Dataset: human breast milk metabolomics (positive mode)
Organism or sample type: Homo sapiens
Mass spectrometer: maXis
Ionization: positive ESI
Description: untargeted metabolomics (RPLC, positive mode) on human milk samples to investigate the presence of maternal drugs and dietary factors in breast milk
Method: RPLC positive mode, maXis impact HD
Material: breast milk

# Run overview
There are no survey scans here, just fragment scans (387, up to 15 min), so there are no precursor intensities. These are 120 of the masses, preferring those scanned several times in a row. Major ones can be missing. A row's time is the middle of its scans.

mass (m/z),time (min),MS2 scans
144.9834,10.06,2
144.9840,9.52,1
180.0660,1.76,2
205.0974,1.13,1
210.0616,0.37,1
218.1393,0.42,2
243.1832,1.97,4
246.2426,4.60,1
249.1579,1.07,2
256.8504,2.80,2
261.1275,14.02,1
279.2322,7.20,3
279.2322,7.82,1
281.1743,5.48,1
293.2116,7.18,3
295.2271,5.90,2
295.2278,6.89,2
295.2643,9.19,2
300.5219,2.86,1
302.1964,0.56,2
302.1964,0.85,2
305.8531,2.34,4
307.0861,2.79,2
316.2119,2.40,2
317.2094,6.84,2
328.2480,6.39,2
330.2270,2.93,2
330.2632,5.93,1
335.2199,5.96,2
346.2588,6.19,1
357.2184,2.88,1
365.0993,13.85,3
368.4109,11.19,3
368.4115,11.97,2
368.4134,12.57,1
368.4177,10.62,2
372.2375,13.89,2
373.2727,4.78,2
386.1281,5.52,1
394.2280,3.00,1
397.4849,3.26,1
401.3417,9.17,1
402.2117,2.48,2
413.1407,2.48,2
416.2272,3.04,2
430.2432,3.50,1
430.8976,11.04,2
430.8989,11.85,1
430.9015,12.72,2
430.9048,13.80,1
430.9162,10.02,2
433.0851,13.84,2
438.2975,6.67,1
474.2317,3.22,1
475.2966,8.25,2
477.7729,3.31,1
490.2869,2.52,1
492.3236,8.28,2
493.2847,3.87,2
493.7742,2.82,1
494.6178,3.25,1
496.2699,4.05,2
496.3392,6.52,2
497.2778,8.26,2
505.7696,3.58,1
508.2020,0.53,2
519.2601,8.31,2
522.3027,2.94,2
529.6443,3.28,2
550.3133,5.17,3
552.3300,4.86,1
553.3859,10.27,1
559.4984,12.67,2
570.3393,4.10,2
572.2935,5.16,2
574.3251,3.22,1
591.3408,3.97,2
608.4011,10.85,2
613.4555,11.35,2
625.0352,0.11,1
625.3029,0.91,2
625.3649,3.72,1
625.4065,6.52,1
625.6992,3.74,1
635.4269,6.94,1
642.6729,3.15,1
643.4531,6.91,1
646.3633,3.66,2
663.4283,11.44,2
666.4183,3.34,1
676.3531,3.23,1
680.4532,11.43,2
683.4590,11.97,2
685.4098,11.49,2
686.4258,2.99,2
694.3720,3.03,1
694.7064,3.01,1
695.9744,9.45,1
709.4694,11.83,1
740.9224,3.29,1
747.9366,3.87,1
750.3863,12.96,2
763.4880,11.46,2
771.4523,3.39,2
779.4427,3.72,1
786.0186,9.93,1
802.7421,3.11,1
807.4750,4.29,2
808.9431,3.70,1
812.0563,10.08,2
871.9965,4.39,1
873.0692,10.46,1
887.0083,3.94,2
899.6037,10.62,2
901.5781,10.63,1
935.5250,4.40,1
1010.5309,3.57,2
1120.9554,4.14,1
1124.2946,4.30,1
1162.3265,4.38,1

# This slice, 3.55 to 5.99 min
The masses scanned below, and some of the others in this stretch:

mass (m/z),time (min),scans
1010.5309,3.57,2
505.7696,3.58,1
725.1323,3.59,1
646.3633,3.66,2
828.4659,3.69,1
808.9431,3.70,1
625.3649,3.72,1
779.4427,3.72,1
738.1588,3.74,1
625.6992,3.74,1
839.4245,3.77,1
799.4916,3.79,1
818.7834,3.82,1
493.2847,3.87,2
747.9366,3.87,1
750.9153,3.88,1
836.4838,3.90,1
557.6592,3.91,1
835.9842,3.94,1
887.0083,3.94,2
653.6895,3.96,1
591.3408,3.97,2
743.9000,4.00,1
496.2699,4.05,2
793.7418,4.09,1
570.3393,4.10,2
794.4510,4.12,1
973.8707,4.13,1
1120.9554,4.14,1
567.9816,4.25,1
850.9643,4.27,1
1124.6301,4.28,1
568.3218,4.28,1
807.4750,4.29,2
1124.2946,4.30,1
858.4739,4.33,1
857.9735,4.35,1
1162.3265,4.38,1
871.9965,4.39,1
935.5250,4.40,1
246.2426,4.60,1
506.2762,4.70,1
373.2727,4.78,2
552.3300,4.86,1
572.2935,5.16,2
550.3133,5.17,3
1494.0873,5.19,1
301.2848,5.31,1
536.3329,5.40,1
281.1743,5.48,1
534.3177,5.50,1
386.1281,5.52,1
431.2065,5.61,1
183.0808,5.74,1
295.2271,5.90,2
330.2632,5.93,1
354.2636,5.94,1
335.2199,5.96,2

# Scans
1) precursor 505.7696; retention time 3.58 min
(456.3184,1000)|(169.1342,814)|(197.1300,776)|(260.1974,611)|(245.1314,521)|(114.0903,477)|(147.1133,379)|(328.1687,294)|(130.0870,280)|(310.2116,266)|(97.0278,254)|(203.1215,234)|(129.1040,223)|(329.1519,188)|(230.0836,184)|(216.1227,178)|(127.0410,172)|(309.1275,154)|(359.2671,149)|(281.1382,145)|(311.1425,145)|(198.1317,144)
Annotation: Fragments with one fitting formula: 129.1040 C6H13N2O+.

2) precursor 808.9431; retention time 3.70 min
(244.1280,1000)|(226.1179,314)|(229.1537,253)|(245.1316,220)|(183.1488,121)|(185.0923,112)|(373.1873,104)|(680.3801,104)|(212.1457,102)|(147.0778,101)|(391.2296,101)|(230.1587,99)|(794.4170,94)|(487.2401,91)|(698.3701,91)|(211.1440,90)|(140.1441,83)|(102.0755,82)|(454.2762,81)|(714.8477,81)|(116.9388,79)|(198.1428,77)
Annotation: Fragments with one fitting formula: 140.1441 C9H18N+.

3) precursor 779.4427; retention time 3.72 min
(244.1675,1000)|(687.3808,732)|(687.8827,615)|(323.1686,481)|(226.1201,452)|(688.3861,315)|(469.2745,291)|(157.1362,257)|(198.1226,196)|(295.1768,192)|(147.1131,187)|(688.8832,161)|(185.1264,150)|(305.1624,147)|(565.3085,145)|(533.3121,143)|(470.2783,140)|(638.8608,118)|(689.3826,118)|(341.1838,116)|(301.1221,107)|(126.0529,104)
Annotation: No annotation.

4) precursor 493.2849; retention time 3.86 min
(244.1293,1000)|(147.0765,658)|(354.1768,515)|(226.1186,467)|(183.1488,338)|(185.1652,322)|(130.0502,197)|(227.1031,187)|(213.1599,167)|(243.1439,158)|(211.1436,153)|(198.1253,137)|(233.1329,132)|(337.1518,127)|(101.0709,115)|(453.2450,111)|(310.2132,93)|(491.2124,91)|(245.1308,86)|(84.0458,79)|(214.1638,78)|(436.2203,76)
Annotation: Fragments with one fitting formula: 101.0709 C4H9N2O+, 84.0458 C4H6NO+.

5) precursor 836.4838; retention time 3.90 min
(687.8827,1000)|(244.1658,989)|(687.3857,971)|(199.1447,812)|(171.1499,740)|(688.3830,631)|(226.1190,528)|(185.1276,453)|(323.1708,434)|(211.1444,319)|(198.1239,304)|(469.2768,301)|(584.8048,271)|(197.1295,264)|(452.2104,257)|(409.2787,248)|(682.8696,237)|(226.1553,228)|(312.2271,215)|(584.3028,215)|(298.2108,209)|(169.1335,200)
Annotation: Unknown.

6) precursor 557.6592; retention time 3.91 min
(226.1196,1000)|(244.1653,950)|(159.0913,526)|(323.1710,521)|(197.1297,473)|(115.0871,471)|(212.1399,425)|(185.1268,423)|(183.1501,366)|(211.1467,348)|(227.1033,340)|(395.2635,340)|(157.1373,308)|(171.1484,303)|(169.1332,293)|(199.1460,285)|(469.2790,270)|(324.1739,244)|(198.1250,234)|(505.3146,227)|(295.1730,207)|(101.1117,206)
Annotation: Fragments with one fitting formula: 115.0871 C5H11N2O+.

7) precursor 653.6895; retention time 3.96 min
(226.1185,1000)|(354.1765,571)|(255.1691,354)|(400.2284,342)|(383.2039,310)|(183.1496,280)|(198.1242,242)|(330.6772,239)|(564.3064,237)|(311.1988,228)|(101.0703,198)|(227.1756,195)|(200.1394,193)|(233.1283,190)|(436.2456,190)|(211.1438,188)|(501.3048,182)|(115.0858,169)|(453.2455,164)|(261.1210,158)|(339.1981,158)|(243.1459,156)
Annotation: Fragments with one fitting formula: 115.0858 C5H11N2O+, 101.0703 C4H9N2O+.

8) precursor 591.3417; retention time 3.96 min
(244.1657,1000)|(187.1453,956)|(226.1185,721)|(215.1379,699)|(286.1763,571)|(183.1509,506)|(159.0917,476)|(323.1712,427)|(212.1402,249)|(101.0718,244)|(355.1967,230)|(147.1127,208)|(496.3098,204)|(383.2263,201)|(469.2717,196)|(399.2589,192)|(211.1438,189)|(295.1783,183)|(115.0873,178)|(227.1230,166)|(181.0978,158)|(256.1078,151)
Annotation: Fragments with one fitting formula: 115.0873 C5H11N2O+, 101.0718 C4H9N2O+.

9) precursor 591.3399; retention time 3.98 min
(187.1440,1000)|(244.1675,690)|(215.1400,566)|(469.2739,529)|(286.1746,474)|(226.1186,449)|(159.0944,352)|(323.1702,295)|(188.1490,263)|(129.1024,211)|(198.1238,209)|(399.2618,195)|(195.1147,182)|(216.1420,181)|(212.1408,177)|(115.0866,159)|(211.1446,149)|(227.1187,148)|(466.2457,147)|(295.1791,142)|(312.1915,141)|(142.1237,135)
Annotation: Fragments with one fitting formula: 115.0866 C5H11N2O+.

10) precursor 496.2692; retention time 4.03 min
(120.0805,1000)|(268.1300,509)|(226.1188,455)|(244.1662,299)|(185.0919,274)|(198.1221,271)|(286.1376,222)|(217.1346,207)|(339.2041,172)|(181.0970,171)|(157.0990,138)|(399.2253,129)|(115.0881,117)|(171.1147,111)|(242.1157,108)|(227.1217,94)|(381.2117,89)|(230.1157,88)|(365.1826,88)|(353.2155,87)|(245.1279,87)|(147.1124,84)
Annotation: Fragments with one fitting formula: 115.0881 C5H11N2O+.

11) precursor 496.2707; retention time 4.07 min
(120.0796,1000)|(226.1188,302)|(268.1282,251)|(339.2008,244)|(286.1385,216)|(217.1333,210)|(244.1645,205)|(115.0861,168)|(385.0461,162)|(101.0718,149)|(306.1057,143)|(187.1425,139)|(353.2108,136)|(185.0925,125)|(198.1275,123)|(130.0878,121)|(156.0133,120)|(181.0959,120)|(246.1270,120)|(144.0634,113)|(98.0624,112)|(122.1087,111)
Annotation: Fragments with one fitting formula: 130.0878 C6H12NO2+, 115.0861 C5H11N2O+, 101.0718 C4H9N2O+.

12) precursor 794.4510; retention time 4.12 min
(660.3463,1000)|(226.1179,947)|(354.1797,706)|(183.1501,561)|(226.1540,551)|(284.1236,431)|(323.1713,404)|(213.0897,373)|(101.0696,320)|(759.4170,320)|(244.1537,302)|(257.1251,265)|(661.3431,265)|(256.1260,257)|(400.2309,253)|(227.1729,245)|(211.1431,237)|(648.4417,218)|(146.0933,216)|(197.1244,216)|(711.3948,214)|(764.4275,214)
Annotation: Mass differences fit H2O + NH3 to 759.4170. Fragments with one fitting formula: 101.0696 C4H9N2O+.

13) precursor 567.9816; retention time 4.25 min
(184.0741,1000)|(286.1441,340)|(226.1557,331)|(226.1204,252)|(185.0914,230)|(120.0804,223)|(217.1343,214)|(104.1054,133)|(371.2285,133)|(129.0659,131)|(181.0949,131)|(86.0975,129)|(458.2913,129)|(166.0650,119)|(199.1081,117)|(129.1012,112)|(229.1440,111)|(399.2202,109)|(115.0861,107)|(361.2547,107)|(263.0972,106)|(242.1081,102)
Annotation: Fragments with one fitting formula: 115.0861 C5H11N2O+, 86.0975 C5H12N+.

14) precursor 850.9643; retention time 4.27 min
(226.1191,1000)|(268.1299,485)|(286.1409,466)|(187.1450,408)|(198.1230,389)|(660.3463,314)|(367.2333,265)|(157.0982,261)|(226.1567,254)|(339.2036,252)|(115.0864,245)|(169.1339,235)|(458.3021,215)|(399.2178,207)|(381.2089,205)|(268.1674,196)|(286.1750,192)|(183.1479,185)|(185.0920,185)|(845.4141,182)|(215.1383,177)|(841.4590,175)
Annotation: Fragments with one fitting formula: 115.0864 C5H11N2O+.

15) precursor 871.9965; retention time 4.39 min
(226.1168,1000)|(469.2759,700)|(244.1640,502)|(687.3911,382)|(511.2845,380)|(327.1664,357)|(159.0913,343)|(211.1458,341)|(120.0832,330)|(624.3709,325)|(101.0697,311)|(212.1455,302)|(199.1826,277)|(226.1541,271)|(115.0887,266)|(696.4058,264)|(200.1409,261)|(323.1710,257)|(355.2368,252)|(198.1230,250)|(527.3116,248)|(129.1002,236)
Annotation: Fragments with one fitting formula: 101.0697 C4H9N2O+.

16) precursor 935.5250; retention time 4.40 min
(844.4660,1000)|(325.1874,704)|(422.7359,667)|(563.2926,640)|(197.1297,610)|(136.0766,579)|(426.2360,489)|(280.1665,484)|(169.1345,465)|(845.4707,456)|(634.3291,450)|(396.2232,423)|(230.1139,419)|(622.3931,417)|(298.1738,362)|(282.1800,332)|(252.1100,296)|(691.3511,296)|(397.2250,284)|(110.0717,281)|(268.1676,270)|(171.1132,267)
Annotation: Mass differences fit C3H9NO2 to 844.4660.

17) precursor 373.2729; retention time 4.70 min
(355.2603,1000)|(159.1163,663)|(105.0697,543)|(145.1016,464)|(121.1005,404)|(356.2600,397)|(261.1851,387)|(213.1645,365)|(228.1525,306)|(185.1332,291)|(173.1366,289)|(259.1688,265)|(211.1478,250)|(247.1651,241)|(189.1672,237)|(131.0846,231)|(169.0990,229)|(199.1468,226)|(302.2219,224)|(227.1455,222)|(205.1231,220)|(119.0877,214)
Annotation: Assigned product ions: 355.2603 C24H35O2+, 261.1851 C17H25O2+, 159.1163 C12H15+, 145.1016 C11H13+, 121.1005 C9H13+, 105.0697 C8H9+. cholic acid, CC(CCC(=O)O)C1CCC2C3C(O)CC4CC(O)CCC4(C)C3CC(O)C12C or a close isomer (C24H40O5, [M+H-2H2O]+). Class: Steroids and steroid derivatives.
Ranked candidates: cholic acid, CC(CCC(=O)O)C1CCC2C3C(O)CC4CC(O)CCC4(C)C3CC(O)C12C as [M+H-2H2O]+ (0.48) | Apocholic acid, CC(CCC(=O)O)C1CCC2=C3CCC4CC(O)CCC4(C)C3CC(O)C21C as [M+H-H2O]+ (0.07) | 3a,7a,14a-(OH)3-5b-cholanic acid, CC(CCC(=O)O)C1CCC2(O)C3C(O)CC4CC(O)CCC4(C)C3CCC12C as [M+H-2H2O]+ (0.04) | 1,3,12-Trihydroxycholan-24-oic acid, CC(CCC(=O)O)C1CCC2C3CCC4CC(O)CC(O)C4(C)C3CC(O)C12C as [M+H-2H2O]+ (0.04) | CC(CCC(=O)O)C1CC2C3C(O)CC4CC(O)CCC4(C)C3CC(O)C2(C)C1 as [M+H-2H2O]+ (0.04) | not listed (0.33)

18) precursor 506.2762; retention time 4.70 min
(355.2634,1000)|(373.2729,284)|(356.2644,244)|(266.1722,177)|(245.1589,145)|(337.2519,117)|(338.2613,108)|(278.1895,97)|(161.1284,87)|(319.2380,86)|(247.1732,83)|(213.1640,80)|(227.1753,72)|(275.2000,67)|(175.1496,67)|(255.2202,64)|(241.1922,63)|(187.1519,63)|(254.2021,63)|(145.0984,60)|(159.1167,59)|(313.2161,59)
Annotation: Assigned product ions: 278.1895 C20H24N+, 275.2000 C18H27O2+, 247.1732 C13H27O2S+, 245.1589 C13H25O2S+, 213.1640 C16H21+, 175.1496 C13H19+. Ion C24H44NO8S+, likely [M+NH4]+ of C24H40O8S; structure open.

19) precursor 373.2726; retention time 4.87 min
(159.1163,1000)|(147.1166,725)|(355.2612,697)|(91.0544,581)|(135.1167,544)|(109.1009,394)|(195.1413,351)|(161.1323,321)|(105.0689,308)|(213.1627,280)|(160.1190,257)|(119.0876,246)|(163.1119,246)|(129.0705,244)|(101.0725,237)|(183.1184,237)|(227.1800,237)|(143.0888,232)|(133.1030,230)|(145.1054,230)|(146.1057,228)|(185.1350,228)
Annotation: Mass differences fit H2O to 355.2612. Assigned product ions: 159.1163 C12H15+, 147.1166 C11H15+. Best ion formula, uncertain: C24H37O3+. Class: Steroids and steroid derivatives.

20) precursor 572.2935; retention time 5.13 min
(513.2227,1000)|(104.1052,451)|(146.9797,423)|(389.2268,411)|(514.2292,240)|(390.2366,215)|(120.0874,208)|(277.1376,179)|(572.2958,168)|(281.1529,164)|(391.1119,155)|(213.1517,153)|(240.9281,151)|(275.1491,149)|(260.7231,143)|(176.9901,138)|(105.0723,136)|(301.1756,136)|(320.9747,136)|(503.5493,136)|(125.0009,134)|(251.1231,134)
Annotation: Mass differences fit C3H9N to 513.2227. Ion C26H48NNaO9P+, likely [M+Na]+ of C26H48NO9P; structure open. Class: Glycerophospholipids. This ion alone may not settle the call.

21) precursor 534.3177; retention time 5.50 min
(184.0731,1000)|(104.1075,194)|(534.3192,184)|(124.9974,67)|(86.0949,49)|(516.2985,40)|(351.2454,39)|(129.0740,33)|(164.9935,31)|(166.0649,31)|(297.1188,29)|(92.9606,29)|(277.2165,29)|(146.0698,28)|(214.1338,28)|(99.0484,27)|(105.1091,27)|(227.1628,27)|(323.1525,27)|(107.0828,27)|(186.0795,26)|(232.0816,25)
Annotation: Fragments: 184.0731 C5H15NO4P+, 104.1075 C5H14NO+. A weak lead: PC 18:2, C26H48NO8P, [M+H]+.

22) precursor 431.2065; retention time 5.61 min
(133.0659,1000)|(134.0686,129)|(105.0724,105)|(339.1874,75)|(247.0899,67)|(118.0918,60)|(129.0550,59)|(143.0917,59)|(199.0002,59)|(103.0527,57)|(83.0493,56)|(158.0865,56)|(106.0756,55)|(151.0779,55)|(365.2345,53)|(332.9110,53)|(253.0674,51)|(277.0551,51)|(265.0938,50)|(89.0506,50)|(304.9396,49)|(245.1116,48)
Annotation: Best ion formula, uncertain: C24H31O7+. A better scan would help confirm this.

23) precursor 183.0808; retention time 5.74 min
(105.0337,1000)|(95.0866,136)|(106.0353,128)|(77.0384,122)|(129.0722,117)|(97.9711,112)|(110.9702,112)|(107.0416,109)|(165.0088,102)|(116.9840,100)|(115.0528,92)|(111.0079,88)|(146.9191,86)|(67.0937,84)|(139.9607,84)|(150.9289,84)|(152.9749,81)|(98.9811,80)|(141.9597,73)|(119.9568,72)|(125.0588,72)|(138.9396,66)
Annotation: Mass differences fit C6H6 to 105.0337. Fragments: 105.0337 C7H5O+, 77.0384 C6H5+. [M+H]+ of C13H10O; best candidate, uncertain: Benzophenone, O=C(c1ccccc1)c1ccccc1. Class: Benzene and substituted derivatives.
Ranked candidates for C13H10O [M+H]+: Benzophenone, O=C(c1ccccc1)c1ccccc1 (0.58) | 2-(3-phenylpropa-1,2-dienyl)furan, C(=Cc1ccccc1)=Cc1ccco1 (0.05) | not listed (0.37)

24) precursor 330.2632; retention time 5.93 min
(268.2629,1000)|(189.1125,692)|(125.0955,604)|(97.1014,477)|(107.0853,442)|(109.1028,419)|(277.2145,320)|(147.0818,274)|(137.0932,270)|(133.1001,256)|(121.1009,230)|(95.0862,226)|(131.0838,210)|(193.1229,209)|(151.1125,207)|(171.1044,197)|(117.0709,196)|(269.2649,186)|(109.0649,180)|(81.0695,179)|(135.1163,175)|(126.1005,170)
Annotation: Peaks explained: 268.2629 C17H34NO+, 189.1125 C9H17O4+, 125.0955 C8H13O+, 97.1014 C7H13+. Best ion formula, uncertain: C18H36NO4+.

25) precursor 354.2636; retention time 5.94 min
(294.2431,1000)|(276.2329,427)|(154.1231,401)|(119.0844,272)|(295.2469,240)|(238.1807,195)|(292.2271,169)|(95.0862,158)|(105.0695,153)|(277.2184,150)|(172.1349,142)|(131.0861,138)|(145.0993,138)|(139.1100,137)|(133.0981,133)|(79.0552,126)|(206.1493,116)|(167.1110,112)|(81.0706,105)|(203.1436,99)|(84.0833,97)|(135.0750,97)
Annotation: Peaks explained: 294.2431 C18H32NO2+, 276.2329 C18H30NO+, 154.1231 C9H16NO+, 119.0844 C9H11+. Composition C20H36NO4+; not identified further.

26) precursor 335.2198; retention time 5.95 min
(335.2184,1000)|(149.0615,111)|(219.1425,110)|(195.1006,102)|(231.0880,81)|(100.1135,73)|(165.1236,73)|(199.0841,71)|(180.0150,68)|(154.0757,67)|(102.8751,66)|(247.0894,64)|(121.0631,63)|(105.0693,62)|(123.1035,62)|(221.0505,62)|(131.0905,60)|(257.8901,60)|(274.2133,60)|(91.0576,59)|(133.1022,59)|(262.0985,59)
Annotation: Best ion formula, uncertain: C18H32NaO4+. This ion alone may not settle the call.

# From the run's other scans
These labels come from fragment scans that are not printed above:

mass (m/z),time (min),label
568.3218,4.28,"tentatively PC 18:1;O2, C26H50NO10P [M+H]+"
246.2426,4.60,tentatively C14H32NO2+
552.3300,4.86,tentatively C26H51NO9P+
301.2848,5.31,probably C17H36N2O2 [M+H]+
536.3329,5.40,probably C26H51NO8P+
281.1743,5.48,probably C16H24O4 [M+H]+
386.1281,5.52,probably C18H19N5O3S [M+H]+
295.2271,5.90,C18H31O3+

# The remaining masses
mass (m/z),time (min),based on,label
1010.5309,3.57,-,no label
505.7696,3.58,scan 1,no label
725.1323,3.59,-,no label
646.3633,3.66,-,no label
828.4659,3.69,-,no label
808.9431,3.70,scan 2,no label
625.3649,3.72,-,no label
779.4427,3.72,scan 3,no label
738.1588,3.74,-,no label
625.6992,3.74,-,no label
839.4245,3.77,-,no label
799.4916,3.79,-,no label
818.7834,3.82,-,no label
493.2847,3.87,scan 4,no label
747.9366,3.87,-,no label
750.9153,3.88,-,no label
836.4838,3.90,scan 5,no label
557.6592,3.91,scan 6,no label
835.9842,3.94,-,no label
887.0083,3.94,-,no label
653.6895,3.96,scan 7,no label
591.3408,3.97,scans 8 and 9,no label
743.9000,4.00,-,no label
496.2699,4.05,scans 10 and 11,no label
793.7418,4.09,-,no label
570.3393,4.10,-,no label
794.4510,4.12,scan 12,no label
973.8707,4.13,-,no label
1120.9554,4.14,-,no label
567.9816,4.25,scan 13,no label
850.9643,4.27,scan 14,no label
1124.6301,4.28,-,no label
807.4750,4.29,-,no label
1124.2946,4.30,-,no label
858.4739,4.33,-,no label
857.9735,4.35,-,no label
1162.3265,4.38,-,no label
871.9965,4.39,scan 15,no label
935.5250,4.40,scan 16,no label
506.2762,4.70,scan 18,probably C24H40O8S [M+NH4]+
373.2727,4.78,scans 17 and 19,"cholic acid or an isomer, C24H40O5 [M+H-2H2O]+"
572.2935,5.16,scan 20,probably C26H48NO9P [M+Na]+
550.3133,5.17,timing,probably [M+H]+ of the molecule that gives 572.2935 (C26H48NO9P)
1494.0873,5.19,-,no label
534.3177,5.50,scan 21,"tentatively PC 18:2, C26H48NO8P [M+H]+"
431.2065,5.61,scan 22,tentatively C24H31O7+
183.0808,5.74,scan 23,"tentatively Benzophenone, C13H10O [M+H]+, usually a lab contaminant"
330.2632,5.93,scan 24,tentatively C18H36NO4+
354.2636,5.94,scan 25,C20H36NO4+
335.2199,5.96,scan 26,tentatively C18H32NaO4+

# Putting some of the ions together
- At 5.16 min, 2 masses probably come from one molecule, C26H48NO9P: 572.2935 [M+Na]+ and 550.3133 [M+H]+.